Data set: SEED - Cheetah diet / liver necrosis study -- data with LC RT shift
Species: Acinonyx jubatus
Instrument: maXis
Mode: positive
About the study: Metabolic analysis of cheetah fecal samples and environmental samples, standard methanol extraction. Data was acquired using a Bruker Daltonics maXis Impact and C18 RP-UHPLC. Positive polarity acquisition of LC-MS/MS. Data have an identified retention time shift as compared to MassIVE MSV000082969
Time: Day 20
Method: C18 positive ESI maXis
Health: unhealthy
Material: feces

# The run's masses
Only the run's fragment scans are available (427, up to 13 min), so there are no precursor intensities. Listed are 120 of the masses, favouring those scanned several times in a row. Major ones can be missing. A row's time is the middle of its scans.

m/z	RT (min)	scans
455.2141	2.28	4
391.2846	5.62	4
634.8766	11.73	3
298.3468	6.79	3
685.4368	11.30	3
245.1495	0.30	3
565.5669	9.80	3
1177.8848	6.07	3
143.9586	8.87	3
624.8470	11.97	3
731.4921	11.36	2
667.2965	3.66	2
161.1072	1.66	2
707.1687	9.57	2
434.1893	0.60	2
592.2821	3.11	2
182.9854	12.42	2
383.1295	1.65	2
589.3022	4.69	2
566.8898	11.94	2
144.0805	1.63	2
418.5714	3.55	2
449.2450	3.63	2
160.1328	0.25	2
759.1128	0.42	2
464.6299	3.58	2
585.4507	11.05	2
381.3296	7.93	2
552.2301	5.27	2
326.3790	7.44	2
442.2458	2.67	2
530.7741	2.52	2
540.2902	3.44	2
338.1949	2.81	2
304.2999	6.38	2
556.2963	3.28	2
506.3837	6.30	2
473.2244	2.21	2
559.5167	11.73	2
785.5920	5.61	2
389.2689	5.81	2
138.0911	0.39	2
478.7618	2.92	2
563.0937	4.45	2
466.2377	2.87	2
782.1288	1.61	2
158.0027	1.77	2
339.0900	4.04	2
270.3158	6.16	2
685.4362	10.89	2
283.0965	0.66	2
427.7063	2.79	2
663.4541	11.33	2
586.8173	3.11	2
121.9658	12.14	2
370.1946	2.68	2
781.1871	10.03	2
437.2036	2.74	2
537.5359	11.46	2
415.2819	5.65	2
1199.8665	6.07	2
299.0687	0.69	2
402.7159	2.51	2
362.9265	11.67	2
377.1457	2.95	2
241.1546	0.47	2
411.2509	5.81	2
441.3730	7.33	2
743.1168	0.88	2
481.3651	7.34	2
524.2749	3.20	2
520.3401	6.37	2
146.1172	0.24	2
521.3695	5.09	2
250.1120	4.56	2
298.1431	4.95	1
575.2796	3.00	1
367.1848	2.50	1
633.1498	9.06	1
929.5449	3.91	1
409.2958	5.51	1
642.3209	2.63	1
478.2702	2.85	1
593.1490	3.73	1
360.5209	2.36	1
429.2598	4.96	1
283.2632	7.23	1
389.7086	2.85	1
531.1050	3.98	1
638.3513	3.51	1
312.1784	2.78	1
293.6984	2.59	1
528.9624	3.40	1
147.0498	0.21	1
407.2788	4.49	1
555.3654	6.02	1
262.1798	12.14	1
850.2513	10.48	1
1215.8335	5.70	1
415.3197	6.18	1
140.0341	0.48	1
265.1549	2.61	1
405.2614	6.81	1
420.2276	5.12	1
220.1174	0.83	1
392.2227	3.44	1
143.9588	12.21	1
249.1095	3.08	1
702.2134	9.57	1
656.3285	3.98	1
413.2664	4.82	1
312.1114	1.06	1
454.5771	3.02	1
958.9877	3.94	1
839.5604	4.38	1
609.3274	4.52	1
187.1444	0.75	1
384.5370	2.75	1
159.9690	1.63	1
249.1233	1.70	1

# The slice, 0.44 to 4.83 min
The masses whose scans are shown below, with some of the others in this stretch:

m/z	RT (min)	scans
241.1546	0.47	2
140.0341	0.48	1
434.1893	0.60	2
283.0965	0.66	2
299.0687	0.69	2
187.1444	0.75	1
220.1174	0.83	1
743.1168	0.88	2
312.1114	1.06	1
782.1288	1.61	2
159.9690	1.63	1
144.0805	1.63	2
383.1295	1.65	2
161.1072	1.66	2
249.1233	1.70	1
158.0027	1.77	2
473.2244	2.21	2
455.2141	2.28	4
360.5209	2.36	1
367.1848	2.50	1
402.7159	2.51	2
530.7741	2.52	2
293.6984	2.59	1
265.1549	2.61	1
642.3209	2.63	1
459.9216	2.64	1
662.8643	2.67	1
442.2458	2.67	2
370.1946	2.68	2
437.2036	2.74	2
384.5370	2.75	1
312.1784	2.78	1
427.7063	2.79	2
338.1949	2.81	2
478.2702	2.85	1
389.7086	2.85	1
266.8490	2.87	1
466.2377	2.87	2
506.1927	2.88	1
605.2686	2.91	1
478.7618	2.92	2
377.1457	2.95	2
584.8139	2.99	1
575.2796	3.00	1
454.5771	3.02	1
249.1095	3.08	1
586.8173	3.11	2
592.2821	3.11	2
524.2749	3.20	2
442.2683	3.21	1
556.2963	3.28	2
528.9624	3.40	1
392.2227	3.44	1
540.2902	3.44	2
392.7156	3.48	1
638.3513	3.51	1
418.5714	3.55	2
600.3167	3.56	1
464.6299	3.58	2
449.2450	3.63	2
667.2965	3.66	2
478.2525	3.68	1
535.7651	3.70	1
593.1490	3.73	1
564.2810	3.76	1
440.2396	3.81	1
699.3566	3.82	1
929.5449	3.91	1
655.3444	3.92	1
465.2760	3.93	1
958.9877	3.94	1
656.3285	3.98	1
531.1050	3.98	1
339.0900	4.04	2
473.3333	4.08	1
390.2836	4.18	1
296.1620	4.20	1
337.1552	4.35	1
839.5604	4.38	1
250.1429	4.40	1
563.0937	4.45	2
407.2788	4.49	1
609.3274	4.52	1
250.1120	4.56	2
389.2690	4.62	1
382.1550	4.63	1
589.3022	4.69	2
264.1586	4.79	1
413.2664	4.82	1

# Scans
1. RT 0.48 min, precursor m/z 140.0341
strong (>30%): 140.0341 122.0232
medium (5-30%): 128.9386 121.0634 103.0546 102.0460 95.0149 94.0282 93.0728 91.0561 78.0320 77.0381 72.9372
C6H6NO3+; most likely C6H5NO3 as [M+H]+. No structure assigned.

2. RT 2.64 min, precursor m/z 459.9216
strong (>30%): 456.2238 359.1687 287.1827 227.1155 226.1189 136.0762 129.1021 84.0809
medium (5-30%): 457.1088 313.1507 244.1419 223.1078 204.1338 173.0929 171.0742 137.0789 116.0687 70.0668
Fragments with one fitting formula: 136.0762 C8H10NO+, 129.1021 C6H13N2O+, 84.0809 C5H10N+. Formula: undetermined. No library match.

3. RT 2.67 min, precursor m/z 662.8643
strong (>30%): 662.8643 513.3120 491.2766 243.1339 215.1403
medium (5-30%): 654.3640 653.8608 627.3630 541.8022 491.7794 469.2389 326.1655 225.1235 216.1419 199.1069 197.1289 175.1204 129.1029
Fragments with one fitting formula: 129.1029 C6H13N2O+. Formula: undetermined. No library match.

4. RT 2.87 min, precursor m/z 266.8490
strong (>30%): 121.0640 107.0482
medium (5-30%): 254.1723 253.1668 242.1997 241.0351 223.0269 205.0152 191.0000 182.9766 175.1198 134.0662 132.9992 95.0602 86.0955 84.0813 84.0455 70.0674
Formula: undetermined. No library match.

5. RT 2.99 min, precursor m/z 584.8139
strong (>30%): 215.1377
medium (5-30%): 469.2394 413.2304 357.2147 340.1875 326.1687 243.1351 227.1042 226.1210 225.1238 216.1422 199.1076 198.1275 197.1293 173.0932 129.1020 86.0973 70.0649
Fragments with one fitting formula: 70.0649 C4H8N+. Formula: undetermined. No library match.

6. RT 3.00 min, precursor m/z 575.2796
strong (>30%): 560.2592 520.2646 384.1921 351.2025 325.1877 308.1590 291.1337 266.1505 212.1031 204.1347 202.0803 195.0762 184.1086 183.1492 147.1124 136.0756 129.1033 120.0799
Fragments with one fitting formula: 147.1124 C6H15N2O2+, 136.0756 C8H10NO+, 120.0799 C8H10N+. Formula: undetermined. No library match.

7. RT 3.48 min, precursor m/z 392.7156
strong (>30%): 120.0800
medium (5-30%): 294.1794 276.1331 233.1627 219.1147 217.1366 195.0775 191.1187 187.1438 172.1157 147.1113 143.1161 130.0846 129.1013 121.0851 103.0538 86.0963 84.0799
Fragments with one fitting formula: 120.0800 C8H10N+, 103.0538 C8H7+, 86.0963 C5H12N+, 84.0799 C5H10N+. Formula: undetermined. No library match.

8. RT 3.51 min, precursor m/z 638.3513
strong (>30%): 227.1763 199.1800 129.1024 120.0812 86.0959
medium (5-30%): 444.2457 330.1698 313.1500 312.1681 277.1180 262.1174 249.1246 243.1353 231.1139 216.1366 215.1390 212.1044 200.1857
C29H48N7O9+; most likely C29H47N7O9 as [M+H]+. No structure assigned. This scan alone may not settle the call.
Peaks: m/z 86.0959 C5H12N+; m/z 120.0812 C8H10N+; m/z 129.1024 C6H13N2O+; m/z 199.1800 C11H23N2O+; m/z 215.1390 C10H19N2O3+; m/z 227.1763 C12H23N2O2+; m/z 231.1139 C13H15N2O2+; m/z 243.1353 C12H15N6+; m/z 249.1246 C16H15N3+•; m/z 262.1174 C13H16N3O3+; m/z 444.2457 C19H34N5O7+ loss of C10H14N2O2
Chance of each structure for C29H47N7O9 [M+H]+: 6% CCC(C)C(NC(=O)C1CCCN1C(=O)CNC(=O)C(NC(=O)C1CCCN1C(=O)C1CCCN1C(=O)CN)C(C)O)C(=O)O (in silico); 4% CC(C)CC(NC(=O)C1CCCN1C(=O)CNC(=O)C(NC(=O)C1CCCN1C(=O)C1CCCN1C(=O)CN)C(C)O)C(=O)O (in silico); 90% not listed

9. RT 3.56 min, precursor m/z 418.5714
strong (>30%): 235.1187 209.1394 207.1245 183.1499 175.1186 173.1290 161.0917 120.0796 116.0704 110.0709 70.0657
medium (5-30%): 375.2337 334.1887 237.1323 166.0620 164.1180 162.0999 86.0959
Fragments with one fitting formula: 164.1180 C9H14N3+, 161.0917 C6H13N2O3+, 116.0704 C5H10NO2+, 110.0709 C5H8N3+, 86.0959 C5H12N+, 70.0657 C4H8N+. Formula: undetermined. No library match.

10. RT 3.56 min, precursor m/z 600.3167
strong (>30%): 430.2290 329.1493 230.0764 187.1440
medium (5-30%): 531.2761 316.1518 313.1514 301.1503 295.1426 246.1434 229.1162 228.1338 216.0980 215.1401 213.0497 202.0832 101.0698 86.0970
Fragments with one fitting formula: 86.0970 C5H12N+. Formula: undetermined. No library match.

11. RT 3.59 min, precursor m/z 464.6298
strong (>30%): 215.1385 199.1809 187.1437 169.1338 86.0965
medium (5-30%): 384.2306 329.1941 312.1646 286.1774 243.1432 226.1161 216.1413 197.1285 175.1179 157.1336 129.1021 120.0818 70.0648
Fragments with one fitting formula: 169.1338 C9H17N2O+, 157.1336 C8H17N2O+, 86.0965 C5H12N+, 70.0648 C4H8N+. Formula: undetermined. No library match.

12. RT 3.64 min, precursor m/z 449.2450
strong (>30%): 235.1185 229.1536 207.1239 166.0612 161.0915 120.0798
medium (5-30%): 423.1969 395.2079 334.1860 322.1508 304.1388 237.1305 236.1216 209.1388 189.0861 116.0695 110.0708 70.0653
Probably not a sample metabolite as such: magnesium adduct ion, MgC17H37N4O8+.

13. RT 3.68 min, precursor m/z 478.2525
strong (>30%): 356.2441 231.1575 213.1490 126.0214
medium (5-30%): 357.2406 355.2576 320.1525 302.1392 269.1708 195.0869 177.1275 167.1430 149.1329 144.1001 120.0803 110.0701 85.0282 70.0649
Fragments with one fitting formula: 167.1430 C11H19O+, 149.1329 C11H17+, 120.0803 C8H10N+, 85.0282 C4H5O2+, 70.0649 C4H8N+. Formula: undetermined. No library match.

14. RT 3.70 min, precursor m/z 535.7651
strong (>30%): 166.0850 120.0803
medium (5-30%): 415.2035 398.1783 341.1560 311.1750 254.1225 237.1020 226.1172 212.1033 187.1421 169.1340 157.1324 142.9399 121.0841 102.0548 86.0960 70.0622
Fragments with one fitting formula: 169.1340 C9H17N2O+, 120.0803 C8H10N+, 102.0548 C4H8NO2+, 86.0960 C5H12N+. Formula: undetermined. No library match.

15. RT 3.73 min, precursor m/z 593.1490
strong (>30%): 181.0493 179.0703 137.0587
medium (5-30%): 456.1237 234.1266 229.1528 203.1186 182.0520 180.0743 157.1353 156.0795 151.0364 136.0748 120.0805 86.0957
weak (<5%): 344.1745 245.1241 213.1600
Fragments with one fitting formula: 120.0805 C8H10N+, 86.0957 C5H12N+. Formula: undetermined. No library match.

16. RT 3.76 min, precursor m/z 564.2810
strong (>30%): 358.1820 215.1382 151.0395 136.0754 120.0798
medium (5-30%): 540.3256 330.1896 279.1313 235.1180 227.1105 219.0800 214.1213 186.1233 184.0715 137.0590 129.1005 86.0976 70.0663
Ion formula probably C30H38N5O6+. This ion alone may not settle the call.
Peaks: m/z 120.0798 C8H10N+; m/z 136.0754 C8H10NO+; m/z 137.0590 C8H9O2+; m/z 151.0395 C8H7O3+; m/z 184.0715 C7H10N3O3+; m/z 186.1233 C8H16N3O2+; m/z 215.1382 C10H19N2O3+; m/z 219.0800 C16H11O+; m/z 279.1313 C12H17N5O3+•; m/z 330.1896 C16H28NO6+

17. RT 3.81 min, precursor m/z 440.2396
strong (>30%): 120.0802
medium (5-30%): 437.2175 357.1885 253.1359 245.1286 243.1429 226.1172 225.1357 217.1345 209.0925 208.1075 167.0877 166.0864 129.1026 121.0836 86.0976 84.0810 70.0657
Fragments with one fitting formula: 129.1026 C6H13N2O+, 120.0802 C8H10N+, 84.0810 C5H10N+, 70.0657 C4H8N+. Formula candidates: C21H34N3O7+ 0.15. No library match.

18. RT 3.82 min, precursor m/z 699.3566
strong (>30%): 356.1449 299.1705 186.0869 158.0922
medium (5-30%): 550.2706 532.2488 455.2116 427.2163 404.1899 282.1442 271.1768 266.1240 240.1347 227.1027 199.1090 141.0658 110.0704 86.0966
Fragments with one fitting formula: 141.0658 C6H9N2O2+, 110.0704 C5H8N3+, 86.0966 C5H12N+. Formula: undetermined. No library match.

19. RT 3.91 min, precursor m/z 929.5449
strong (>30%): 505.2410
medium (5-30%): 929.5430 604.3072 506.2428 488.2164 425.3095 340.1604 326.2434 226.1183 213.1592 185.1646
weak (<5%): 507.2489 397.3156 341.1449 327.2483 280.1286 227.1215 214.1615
C45H73N10O11+; most likely C45H72N10O11 as [M+H]+. No structure assigned.
Peaks: m/z 185.1646 C10H21N2O+; m/z 213.1592 C11H21N2O2+; m/z 226.1183 C10H16N3O3+; m/z 326.2434 C17H32N3O3+; m/z 929.5430 C45H73N10O11+ precursor

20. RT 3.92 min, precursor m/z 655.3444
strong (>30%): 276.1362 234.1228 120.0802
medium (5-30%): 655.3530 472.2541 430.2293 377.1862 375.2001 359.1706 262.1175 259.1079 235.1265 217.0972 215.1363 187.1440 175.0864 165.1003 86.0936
C33H47N6O8+; most likely C33H46N6O8 as [M+H]+. No structure assigned. Class: Carboxylic acids and derivatives. This scan alone may not settle the call.
Peaks: m/z 120.0802 C8H10N+; m/z 175.0864 C10H11N2O+; m/z 187.1440 C9H19N2O2+; m/z 217.0972 C12H13N2O2+; m/z 234.1228 C12H16N3O2+; m/z 259.1079 C14H15N2O3+; m/z 262.1175 C13H16N3O3+; m/z 377.1862 C23H25N2O3+; m/z 472.2541 C24H34N5O5+ loss of C9H13NO3
Chance of each structure for C33H46N6O8 [M+H]+: 12% CCC(C)C(NC(=O)C(NC(=O)C(CCC(N)=O)NC(=O)C(N)Cc1ccccc1)C(C)O)C(=O)NC(Cc1ccccc1)C(=O)O (in silico); 7% CC(C)CC(NC(=O)C(NC(=O)C(CCC(N)=O)NC(=O)C(N)Cc1ccccc1)C(C)O)C(=O)NC(Cc1ccccc1)C(=O)O (in silico); 81% not listed

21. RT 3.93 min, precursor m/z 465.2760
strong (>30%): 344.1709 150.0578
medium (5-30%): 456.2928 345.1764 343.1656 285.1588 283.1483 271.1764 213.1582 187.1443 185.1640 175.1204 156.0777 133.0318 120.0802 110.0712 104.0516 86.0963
Fragments with one fitting formula: 120.0802 C8H10N+, 86.0963 C5H12N+. Formula: undetermined. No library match.

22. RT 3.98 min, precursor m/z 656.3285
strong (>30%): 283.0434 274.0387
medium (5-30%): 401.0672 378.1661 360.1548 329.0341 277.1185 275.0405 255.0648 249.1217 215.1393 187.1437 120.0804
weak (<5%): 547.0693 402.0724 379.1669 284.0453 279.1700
C33H46N5O9+; most likely C33H45N5O9 as [M+H]+. No structure assigned. This scan alone may not settle the call.
Peaks: m/z 120.0804 C8H10N+; m/z 187.1437 C9H19N2O2+; m/z 215.1393 C10H19N2O3+; m/z 277.1185 C14H17N2O4+; m/z 279.1700 C15H23N2O3+; m/z 360.1548 C18H22N3O5+; m/z 378.1661 C18H24N3O6+
Chance of each structure for C33H45N5O9 [M+H]+: 12% CCC(C)C(NC(=O)C(NC(=O)C(CCC(=O)O)NC(=O)C(N)Cc1ccccc1)C(C)O)C(=O)NC(Cc1ccccc1)C(=O)O (in silico); 88% not listed

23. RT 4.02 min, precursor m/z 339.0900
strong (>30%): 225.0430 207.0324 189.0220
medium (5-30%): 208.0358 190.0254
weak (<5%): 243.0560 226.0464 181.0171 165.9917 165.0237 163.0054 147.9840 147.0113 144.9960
Reads as siloxane background ion.

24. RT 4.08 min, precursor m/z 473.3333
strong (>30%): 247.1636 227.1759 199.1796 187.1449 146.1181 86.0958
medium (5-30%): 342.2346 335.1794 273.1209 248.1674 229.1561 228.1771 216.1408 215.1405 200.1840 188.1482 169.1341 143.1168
Fragments with one fitting formula: 169.1341 C9H17N2O+, 146.1181 C7H16NO2+, 86.0958 C5H12N+. Formula: undetermined. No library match.

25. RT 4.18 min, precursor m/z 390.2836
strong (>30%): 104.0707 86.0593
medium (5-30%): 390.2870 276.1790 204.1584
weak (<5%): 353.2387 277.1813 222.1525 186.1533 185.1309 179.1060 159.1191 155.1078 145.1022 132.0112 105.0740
Fragments with one fitting formula: 104.0707 C4H10NO2+, 86.0593 C4H8NO+. Formula candidates: C20H40NO6+ 0.48. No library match.

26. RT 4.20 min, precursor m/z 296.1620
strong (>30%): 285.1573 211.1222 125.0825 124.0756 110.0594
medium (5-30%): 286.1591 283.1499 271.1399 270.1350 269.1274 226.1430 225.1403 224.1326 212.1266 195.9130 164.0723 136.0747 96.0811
Fragments with one fitting formula: 124.0756 C7H10NO+, 96.0811 C6H10N+. Formula: undetermined. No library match.

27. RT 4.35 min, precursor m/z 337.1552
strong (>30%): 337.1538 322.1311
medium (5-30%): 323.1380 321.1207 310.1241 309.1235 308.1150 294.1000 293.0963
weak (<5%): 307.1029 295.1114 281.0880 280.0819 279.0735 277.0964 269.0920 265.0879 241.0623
C20H21N2O3+; most likely C20H20N2O3 as [M+H]+. No structure assigned.
Peaks: m/z 269.0920 C15H13N2O3+ loss of C5H8; m/z 277.0964 C17H13N2O2+ loss of C3H8O; m/z 294.1000 C17H14N2O3+•; m/z 308.1150 C18H16N2O3+•; m/z 309.1235 C18H17N2O3+ loss of C2H4; m/z 322.1311 C19H18N2O3+•; m/z 323.1380 C19H19N2O3+ loss of CH2; m/z 337.1538 C20H21N2O3+ precursor

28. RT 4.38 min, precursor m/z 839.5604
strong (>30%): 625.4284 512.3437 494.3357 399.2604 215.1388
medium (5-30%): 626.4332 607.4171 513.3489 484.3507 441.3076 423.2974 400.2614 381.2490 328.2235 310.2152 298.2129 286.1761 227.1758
Ion formula probably C48H80NaO10+. This scan alone may not settle the call.
Peaks: m/z 310.2152 C18H30O4+•; m/z 381.2490 C18H37O8+; m/z 399.2604 C18H39O9+; m/z 441.3076 C21H45O9+; m/z 484.3507 C29H49NaO4+•; m/z 512.3437 C30H49NaO5+•
Chance of each structure for C24H40O5 [2M+Na]+: 11% cholic acid, CC(CCC(=O)O)C1CCC2C3C(O)CC4CC(O)CCC4(C)C3CC(O)C12C; 3% 3a,4b,12a-Trihydroxy-5b-cholanoic acid, CC(CCC(=O)O)C1CCC2C3CCC4C(O)C(O)CCC4(C)C3CC(O)C12C; 86% not listed

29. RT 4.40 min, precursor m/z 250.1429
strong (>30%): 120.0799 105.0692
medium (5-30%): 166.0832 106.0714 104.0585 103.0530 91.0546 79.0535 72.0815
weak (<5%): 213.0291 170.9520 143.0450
Ion formula probably C14H20NO3+.
Peaks: m/z 72.0815 C4H10N+ loss of C10H10O3; m/z 79.0535 C6H7+ loss of C8H13NO3; m/z 91.0546 C7H7+ loss of C7H13NO3; m/z 105.0692 C8H9+ loss of C6H11NO3; m/z 120.0799 C8H10N+ loss of C6H10O3

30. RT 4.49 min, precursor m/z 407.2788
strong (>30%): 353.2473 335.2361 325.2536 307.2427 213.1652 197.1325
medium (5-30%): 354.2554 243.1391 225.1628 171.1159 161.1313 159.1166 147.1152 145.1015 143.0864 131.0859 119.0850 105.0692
Likely 3-alpha-7-beta-12-keto, CC(CCC(=O)O)C1CCC2C3C(O)CC4CC(O)CCC4(C)C3CC(=O)C12C (C24H38O5, [M+H]+). Class: Steroids and steroid derivatives.
Peaks: m/z 105.0692 C8H9+; m/z 119.0850 C9H11+; m/z 131.0859 C10H11+; m/z 145.1015 C11H13+; m/z 159.1166 C12H15+; m/z 171.1159 C13H15+; m/z 197.1325 C15H17+; m/z 307.2427 C23H31+; m/z 325.2536 C23H33O+; m/z 335.2361 C24H31O+; m/z 353.2473 C24H33O2+ loss of 3 H2O; m/z 354.2554 C24H34O2+•
Chance of each structure for C24H38O5 [M+H]+: 78% 3-alpha-7-beta-12-keto, CC(CCC(=O)O)C1CCC2C3C(O)CC4CC(O)CCC4(C)C3CC(=O)C12C; 3% CC(CCC(=O)O)C1CC(=O)C2C3CCC4CC(O)CCC4(C)C3CC(O)C12C; 19% not listed

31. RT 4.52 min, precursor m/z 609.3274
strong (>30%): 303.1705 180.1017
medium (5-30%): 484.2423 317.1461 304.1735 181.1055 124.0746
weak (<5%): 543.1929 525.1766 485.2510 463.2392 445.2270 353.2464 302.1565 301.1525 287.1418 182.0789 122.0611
C33H45N4O7+; most likely C33H44N4O7 as [M+H]+. No structure assigned. Class: Tetrapyrroles and derivatives.
Peaks: m/z 180.1017 C10H14NO2+; m/z 303.1705 C17H23N2O3+; m/z 317.1461 C12H21N4O6+; m/z 353.2464 C24H33O2+; m/z 484.2423 C26H34N3O6+ loss of C7H11NO

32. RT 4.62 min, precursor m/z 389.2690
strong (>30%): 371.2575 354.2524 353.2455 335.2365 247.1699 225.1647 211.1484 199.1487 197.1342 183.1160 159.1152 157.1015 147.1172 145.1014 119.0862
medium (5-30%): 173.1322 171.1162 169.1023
C24H37O4+; most likely C24H40O6 as [M+H-2H2O]+. No structure assigned. Class: Steroids and steroid derivatives.
Peaks: m/z 119.0862 C9H11+; m/z 145.1014 C11H13+; m/z 147.1172 C11H15+; m/z 157.1015 C12H13+; m/z 171.1162 C13H15+; m/z 173.1322 C13H17+; m/z 183.1160 C14H15+; m/z 199.1487 C15H19+ loss of C9H18O4; m/z 211.1484 C16H19+ loss of C8H18O4; m/z 225.1647 C17H21+ loss of C7H16O4; m/z 247.1699 C16H23O2+ loss of C8H14O2; m/z 335.2365 C24H31O+ loss of 3 H2O; m/z 353.2455 C24H33O2+ loss of 2 H2O; m/z 371.2575 C24H35O3+ loss of H2O
Chance of each structure: 11% 3beta,7alpha,12alpha-Trihydroxychol-5-en-24-oic Acid, CC(CCC(=O)O)C1CCC2C3C(O)C=C4CC(O)CCC4(C)C3CC(O)C12C as [M+H-H2O]+; 5% CC(CCC(=O)O)C1CCC2C3C(O)C(O)C4CC(O)CCC4(C)C3CC(O)C12C as [M+H-2H2O]+; 4% CC(CCC(=O)O)C1CCC2C3C(=O)C(O)C4CC(O)CCC4(C)C3CCC12C as [M+H-H2O]+; 80% not listed

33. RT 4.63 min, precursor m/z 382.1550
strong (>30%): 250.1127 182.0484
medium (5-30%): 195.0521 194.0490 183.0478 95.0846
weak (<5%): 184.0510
Likely CSc1nc(NCC=C(C)C)c2ncn(C3OC(CO)C(O)C3O)c2n1 (C16H23N5O4S, [M+H]+). Class: Purine nucleosides.
Peaks: m/z 95.0846 C7H11+; m/z 183.0478 C9H11O2S+ loss of C7H13N5O2; m/z 250.1127 C11H16N5S+ (piece *n1cnc2c(NCC=C(C)C)nc(SC)nc21)
Chance of each structure for C16H23N5O4S [M+H]+: 72% CSc1nc(NCC=C(C)C)c2ncn(C3OC(CO)C(O)C3O)c2n1; 4% CSc1nc2c(NCC=C(C)C)ncnc2n1C1OC(CO)C(O)C1O; 24% not listed

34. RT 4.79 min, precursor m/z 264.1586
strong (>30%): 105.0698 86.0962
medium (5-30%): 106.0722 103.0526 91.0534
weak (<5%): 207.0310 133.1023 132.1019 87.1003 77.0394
C15H22NO3+; most likely C15H21NO3 as [M+H]+. No structure assigned. Class: Carboxylic acids and derivatives.
Peaks: m/z 86.0962 C5H12N+ loss of C10H10O3; m/z 91.0534 C7H7+ loss of C8H15NO3; m/z 105.0698 C8H9+ loss of C7H13NO3; m/z 132.1019 C6H14NO2+ loss of C9H8O
Chance of each structure for C15H21NO3 [M+H]+: 20% 4-methyl-2-(3-phenylpropanoylamino)pentanoic acid, CC(C)CC(NC(=O)CCc1ccccc1)C(=O)O (in silico); 80% not listed

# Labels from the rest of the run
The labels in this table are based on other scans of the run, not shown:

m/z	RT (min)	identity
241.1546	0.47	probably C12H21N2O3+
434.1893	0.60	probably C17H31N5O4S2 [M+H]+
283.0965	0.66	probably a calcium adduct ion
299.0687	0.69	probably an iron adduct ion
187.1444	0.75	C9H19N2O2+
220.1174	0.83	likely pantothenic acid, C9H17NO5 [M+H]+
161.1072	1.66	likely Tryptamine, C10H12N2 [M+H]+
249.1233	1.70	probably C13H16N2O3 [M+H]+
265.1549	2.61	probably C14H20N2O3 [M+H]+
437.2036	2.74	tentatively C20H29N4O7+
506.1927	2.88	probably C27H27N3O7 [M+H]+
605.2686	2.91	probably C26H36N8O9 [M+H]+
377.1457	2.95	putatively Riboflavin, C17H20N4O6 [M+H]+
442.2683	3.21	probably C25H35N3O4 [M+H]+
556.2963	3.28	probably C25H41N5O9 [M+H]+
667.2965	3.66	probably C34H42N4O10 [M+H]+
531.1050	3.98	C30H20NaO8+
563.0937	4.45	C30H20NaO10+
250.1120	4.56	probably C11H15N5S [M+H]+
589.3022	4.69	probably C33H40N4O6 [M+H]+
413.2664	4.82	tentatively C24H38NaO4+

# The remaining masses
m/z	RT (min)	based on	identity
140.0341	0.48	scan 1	probably C6H5NO3 [M+H]+
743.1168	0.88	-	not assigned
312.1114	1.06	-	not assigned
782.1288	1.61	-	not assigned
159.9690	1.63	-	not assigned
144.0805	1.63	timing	probably [M+H-NH3]+ of the molecule that gives 161.1072 (likely Tryptamine)
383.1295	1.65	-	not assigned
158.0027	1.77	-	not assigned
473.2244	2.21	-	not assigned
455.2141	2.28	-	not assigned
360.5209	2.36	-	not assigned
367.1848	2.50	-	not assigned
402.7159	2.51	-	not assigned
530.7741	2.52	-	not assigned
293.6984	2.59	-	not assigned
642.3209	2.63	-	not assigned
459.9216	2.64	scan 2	not assigned
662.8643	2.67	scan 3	not assigned
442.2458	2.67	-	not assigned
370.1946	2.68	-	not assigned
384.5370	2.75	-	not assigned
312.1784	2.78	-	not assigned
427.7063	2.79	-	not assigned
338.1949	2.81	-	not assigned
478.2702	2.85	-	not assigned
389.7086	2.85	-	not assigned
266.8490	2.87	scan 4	not assigned
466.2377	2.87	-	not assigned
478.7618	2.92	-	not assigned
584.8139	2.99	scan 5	not assigned
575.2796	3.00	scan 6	not assigned
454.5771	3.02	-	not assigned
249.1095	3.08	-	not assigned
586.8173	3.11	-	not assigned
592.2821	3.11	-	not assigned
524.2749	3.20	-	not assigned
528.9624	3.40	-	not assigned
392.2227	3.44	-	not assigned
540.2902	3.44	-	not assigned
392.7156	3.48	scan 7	not assigned
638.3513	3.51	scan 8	probably C29H47N7O9 [M+H]+
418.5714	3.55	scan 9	not assigned
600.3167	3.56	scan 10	not assigned
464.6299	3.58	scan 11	not assigned
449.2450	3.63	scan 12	probably a magnesium adduct ion
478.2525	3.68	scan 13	not assigned
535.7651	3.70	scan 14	not assigned
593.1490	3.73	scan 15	not assigned
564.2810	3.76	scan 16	tentatively C30H38N5O6+
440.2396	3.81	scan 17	not assigned
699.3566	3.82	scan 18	not assigned
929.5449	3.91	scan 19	probably C45H72N10O11 [M+H]+
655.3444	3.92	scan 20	probably C33H46N6O8 [M+H]+
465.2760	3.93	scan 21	not assigned
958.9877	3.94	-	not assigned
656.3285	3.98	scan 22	probably C33H45N5O9 [M+H]+
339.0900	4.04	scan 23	probably a siloxane background ion
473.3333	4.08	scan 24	not assigned
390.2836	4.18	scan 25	not assigned
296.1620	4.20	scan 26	not assigned
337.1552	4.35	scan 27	probably C20H20N2O3 [M+H]+
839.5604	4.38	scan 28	tentatively C48H80NaO10+
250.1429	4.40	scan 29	tentatively C14H20NO3+
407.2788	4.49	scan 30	likely 3-alpha-7-beta-12-keto, C24H38O5 [M+H]+
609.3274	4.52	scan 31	probably C33H44N4O7 [M+H]+
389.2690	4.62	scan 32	probably C24H40O6 [M+H-2H2O]+
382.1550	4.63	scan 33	likely CSc1nc(NCC=C(C)C)c2ncn(C3OC(CO)C(O)C3O)c2n1, C16H23N5O4S [M+H]+
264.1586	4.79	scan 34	probably C15H21NO3 [M+H]+

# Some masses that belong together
- At 1.66 min, 2 masses probably come from one molecule, likely Tryptamine (C10H12N2): 161.1072 [M+H]+ and 144.0805 [M+H-NH3]+.